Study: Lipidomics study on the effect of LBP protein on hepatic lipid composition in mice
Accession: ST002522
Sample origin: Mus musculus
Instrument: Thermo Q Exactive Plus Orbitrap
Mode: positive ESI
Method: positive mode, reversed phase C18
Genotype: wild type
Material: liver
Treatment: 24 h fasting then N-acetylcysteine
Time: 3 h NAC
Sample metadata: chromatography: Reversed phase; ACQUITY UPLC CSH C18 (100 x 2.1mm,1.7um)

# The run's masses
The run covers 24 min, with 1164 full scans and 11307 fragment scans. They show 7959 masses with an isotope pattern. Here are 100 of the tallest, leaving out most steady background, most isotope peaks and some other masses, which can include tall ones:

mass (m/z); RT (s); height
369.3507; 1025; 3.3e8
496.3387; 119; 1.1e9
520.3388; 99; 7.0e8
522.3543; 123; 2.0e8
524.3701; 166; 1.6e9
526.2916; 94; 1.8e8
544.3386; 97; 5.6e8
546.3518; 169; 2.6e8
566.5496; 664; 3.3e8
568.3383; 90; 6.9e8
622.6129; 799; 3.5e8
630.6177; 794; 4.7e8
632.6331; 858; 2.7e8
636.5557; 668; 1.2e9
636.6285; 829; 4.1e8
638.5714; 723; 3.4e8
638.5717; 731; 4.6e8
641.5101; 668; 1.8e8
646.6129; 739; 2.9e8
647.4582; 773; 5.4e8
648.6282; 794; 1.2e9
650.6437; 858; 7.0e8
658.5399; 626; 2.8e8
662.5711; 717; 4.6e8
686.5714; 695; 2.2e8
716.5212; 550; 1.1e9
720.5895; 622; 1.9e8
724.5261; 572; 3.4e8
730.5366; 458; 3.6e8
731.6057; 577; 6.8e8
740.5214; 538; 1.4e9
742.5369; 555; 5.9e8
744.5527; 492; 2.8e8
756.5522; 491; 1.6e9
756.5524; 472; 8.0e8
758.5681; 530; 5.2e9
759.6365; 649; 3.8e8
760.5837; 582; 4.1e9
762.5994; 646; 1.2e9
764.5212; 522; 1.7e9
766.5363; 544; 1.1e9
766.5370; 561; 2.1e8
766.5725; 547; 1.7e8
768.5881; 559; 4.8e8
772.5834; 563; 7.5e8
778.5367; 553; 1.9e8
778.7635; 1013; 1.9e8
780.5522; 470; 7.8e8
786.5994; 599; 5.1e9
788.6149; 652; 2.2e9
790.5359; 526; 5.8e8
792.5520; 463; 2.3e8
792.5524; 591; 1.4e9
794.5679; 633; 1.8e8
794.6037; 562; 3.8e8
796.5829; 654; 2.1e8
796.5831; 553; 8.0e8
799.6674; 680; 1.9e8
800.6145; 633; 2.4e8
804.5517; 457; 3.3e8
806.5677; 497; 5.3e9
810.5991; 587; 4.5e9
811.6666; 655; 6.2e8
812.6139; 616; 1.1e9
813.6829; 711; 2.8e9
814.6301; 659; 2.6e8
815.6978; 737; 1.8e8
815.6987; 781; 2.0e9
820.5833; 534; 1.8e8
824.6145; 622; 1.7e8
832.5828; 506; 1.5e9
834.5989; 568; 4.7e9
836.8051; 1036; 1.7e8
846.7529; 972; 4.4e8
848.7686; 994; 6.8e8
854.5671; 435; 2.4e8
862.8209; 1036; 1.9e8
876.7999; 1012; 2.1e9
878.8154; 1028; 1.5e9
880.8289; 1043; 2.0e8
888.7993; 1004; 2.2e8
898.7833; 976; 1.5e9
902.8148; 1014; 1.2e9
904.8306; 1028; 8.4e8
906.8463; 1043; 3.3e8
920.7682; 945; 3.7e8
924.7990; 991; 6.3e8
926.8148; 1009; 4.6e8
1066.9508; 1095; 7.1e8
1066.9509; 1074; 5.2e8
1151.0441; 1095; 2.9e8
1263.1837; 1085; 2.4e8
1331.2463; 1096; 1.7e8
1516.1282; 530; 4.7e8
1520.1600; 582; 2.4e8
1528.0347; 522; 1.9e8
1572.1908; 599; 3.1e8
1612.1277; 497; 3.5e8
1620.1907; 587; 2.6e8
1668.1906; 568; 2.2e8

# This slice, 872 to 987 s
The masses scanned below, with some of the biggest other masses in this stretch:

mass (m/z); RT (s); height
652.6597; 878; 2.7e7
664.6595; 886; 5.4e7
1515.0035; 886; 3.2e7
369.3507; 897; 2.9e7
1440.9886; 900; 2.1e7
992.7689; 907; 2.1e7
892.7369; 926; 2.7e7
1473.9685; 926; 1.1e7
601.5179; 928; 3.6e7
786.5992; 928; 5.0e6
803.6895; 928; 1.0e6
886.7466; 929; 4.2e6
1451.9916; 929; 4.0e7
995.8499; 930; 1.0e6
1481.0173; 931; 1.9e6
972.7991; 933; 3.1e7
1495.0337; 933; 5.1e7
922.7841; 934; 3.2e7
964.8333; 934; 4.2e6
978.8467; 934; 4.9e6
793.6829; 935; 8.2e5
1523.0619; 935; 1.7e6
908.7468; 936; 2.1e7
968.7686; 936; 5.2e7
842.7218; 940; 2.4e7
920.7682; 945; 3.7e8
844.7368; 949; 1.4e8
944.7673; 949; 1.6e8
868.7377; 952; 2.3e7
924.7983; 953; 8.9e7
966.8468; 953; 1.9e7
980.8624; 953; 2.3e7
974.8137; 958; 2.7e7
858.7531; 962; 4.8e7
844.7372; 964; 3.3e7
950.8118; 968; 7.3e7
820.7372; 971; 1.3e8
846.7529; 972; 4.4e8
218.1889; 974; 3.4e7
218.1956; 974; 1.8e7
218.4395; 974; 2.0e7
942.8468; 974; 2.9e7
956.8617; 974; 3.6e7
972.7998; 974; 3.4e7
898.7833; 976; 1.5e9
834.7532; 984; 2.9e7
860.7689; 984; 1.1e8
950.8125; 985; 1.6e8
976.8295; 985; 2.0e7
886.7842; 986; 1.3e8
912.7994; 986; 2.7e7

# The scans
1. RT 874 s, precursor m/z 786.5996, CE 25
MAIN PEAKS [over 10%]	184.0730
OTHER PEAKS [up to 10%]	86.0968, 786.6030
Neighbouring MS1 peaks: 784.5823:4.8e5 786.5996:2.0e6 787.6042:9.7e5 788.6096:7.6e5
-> Fragments are those of a phosphatidylcholine. Mass fits PC 36:2, C44H84NO8P, as [M+H]+.

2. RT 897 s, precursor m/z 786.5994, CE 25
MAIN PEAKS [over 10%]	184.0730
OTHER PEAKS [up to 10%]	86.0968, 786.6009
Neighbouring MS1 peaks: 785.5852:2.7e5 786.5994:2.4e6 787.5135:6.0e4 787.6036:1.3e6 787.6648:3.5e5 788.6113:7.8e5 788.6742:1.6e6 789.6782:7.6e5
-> Ion formula C44H85NO8P+; adduct and structure open. Confidence 1.00. Class: Glycerophospholipids.

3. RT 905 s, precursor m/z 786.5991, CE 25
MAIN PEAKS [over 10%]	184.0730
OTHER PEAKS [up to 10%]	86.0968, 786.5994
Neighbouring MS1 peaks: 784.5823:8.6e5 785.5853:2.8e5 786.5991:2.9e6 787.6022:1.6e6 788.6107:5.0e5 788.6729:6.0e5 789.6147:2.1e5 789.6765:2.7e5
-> Ion formula C44H85NO8P+; adduct and structure open. Confidence 1.00. Class: Glycerophospholipids.

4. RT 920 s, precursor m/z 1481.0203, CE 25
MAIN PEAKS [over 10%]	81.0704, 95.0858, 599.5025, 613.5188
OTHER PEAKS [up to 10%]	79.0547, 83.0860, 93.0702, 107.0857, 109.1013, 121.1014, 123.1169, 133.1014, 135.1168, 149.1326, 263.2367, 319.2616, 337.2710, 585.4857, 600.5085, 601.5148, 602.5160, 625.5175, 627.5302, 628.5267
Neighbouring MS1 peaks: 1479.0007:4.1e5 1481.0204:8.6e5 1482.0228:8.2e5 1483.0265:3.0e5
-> By mass alone: 123.1169 C9H15+, 121.1014 C9H13+, 109.1013 C8H13+, 95.0858 C7H11+, 81.0704 C6H9+.

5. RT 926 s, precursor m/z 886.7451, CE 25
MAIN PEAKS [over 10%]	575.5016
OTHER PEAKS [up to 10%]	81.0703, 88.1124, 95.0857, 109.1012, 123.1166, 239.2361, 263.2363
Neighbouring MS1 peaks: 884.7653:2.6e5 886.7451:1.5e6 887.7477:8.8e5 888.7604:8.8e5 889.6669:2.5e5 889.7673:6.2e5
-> Ion formula C53H101NNaO7+; adduct and structure open. This ion alone may not settle the call. Confidence 0.94.

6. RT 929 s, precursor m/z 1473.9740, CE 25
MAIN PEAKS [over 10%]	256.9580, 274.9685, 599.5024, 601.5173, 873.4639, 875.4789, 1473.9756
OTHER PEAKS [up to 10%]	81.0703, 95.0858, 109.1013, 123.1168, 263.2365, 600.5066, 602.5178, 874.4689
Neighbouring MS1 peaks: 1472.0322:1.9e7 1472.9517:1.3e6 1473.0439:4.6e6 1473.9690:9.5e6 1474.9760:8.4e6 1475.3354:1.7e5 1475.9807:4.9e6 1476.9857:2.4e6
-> Likely the lipid CL 72:7 (C81H144O17P2, [M+Na]+). Some main peaks are unassigned, so the spectrum may be mixed.

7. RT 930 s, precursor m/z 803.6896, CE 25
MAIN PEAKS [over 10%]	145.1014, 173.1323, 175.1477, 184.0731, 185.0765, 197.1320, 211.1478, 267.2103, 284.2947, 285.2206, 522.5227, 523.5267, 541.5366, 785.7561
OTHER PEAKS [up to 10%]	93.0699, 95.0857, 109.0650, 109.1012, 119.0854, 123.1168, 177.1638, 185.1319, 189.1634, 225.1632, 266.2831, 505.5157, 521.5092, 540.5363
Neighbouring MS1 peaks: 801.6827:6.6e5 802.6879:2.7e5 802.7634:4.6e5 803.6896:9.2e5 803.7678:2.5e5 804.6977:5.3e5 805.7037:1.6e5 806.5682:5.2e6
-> By mass alone: 173.1323 C13H17+, 145.1014 C11H13+, 109.0650 C7H9O+, 95.0857 C7H11+, 93.0699 C7H9+.

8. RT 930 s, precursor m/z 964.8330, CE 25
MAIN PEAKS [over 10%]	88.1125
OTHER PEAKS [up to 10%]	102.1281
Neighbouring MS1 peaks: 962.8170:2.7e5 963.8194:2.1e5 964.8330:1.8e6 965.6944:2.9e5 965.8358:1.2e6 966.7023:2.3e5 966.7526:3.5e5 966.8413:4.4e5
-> Tentative composition C62H110NO6+. This scan alone may not settle the call. Confidence 0.82.

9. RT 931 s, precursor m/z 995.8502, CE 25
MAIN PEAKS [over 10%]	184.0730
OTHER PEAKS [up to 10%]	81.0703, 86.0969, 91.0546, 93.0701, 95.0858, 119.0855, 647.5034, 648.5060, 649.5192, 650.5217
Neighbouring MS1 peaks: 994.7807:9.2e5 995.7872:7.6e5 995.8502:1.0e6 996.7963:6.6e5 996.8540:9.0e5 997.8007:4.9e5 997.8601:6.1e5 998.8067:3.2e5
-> Assigned ions: 184.0730 C5H15NO4P+, 86.0969 C5H12N+, 81.0703 C6H9+. Tentative composition C59H116N2O7P+. Confidence 0.87.

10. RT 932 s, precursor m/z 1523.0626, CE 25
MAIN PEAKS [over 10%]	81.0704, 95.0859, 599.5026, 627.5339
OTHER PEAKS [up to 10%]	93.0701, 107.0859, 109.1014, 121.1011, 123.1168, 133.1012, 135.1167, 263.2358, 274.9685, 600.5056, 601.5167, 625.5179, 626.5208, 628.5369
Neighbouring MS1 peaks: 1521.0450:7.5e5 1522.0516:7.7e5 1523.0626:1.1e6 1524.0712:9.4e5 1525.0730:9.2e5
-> Tentative composition C85H154NO17P2+. Some main peaks are unassigned, so the spectrum may be mixed.

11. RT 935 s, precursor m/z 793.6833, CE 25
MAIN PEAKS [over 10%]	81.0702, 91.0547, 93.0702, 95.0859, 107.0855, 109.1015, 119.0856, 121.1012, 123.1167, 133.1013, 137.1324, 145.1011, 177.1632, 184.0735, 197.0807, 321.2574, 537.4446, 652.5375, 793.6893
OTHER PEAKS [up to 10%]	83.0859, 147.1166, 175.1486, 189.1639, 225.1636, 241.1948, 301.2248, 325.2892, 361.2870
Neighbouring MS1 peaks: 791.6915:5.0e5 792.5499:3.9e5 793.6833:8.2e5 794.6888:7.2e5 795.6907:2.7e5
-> By mass alone: 121.1012 C9H13+, 119.0856 C9H11+, 95.0859 C7H11+, 93.0702 C7H9+, 81.0702 C6H9+.

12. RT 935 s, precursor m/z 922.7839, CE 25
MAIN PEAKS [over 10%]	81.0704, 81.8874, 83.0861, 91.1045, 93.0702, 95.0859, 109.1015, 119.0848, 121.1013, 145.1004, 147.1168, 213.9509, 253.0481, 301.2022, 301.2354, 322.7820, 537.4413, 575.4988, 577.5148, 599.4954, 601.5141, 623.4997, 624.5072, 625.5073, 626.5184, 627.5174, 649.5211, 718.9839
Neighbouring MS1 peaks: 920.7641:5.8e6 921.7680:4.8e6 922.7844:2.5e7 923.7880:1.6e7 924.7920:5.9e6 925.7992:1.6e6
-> Ion formula C59H104NO6+; adduct and structure open.

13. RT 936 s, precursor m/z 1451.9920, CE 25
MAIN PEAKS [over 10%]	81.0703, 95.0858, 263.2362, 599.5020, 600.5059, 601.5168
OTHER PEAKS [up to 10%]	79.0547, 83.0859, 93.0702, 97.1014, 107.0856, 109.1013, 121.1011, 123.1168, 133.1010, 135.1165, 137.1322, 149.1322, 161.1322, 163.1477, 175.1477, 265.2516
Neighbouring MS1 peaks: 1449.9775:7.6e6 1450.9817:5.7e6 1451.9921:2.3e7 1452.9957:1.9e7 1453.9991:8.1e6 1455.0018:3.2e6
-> Comes out with scan 6, and together they fit one molecule, C81H144O17P2, as [M+Na]+ there and [M+H]+ here. The ion is then C81H145O17P2+.

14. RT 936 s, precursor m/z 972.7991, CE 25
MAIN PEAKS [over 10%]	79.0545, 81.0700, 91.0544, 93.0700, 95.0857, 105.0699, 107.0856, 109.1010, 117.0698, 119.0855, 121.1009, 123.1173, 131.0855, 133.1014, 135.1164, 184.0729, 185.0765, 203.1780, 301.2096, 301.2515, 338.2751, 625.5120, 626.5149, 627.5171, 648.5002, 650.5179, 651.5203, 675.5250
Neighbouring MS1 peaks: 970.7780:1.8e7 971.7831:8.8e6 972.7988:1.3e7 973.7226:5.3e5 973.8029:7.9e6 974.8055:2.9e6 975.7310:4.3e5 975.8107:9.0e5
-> By mass alone: 133.1014 C10H13+, 105.0699 C8H9+, 95.0857 C7H11+, 93.0700 C7H9+, 81.0700 C6H9+.

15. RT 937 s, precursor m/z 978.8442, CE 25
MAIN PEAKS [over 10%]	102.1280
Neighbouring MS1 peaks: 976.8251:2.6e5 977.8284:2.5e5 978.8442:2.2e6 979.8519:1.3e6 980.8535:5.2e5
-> Tentative composition C63H112NO6+. Confidence 0.84.

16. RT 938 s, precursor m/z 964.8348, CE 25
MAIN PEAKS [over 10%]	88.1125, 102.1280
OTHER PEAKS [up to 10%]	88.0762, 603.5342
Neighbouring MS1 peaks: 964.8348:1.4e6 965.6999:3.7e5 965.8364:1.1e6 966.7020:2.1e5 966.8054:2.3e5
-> Tentative composition C62H110NO6+. This scan alone may not settle the call. Confidence 0.82.

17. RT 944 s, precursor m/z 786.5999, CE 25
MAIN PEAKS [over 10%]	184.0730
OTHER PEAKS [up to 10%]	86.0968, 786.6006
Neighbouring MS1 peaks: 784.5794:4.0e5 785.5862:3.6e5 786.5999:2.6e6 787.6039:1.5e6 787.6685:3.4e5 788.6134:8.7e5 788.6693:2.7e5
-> Ion formula C44H85NO8P+; adduct and structure open. Confidence 1.00. Class: Glycerophospholipids.

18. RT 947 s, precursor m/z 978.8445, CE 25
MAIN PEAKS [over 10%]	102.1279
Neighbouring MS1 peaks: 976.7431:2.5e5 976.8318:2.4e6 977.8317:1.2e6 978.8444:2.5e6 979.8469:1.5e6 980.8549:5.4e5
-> Tentative composition C63H112NO6+. Confidence 0.84.

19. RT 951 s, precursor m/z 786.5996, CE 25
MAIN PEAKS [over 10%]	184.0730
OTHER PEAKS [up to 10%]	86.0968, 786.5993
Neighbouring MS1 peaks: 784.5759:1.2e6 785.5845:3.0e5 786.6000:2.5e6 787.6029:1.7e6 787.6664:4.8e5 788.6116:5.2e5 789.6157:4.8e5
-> Ion formula C44H85NO8P+; adduct and structure open. Confidence 1.00. Class: Glycerophospholipids.

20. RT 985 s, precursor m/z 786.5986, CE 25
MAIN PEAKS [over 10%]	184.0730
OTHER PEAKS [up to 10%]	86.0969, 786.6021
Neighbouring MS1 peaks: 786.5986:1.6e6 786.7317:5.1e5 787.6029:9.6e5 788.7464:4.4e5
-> Ion formula C44H85NO8P+; adduct and structure open. Confidence 1.00. Class: Glycerophospholipids.

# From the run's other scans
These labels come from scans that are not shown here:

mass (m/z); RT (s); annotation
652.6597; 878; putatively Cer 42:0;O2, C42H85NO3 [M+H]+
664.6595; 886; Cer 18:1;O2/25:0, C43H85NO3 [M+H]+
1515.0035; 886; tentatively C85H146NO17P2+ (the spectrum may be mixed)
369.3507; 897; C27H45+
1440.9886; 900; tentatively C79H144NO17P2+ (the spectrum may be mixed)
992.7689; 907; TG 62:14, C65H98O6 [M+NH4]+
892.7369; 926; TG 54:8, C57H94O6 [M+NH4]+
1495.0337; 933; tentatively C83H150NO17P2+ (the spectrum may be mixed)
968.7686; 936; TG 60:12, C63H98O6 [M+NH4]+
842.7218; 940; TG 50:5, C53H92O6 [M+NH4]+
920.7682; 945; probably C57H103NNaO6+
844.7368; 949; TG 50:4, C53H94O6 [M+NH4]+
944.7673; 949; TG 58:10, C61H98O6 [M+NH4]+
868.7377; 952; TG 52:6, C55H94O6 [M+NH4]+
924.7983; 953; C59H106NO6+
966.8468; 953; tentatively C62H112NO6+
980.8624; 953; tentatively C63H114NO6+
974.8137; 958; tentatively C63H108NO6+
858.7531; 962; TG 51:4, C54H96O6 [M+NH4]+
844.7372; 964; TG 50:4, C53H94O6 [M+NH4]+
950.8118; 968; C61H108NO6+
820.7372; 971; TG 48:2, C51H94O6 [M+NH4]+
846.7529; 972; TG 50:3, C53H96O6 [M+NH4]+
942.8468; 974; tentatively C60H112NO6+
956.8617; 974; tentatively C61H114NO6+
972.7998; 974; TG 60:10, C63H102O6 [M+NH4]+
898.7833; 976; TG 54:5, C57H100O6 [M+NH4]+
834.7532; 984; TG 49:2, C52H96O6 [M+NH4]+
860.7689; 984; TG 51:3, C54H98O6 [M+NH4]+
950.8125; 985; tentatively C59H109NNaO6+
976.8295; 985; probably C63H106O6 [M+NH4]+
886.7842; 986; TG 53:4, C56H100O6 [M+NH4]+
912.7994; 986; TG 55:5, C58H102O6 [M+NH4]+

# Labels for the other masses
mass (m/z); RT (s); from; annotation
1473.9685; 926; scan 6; likely CL 72:7, C81H144O17P2 [M+Na]+ (the spectrum may be mixed)
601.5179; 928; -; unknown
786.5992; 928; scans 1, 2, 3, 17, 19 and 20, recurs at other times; PC 36:2, C44H84NO8P [M+H]+ (perhaps background, or a peak's tail)
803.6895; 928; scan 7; unknown
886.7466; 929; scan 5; probably C53H101NNaO7+
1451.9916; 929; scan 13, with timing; probably [M+H]+ of the molecule that gives 1473.9685 (likely CL 72:7)
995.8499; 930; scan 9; tentatively C59H116N2O7P+
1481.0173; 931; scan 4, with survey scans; probably an isotope peak of 1478.0071
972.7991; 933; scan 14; unknown
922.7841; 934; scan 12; probably C59H104NO6+
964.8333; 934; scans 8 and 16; tentatively C62H110NO6+
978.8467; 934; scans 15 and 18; tentatively C63H112NO6+
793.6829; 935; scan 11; unknown
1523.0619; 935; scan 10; tentatively C85H154NO17P2+ (the spectrum may be mixed)
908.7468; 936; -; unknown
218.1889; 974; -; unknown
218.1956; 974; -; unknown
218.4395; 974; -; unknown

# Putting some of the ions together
- At 926 s, 2 masses probably come from one molecule, likely CL 72:7 (C81H144O17P2): 1473.9685 [M+Na]+ and 1451.9916 [M+H]+.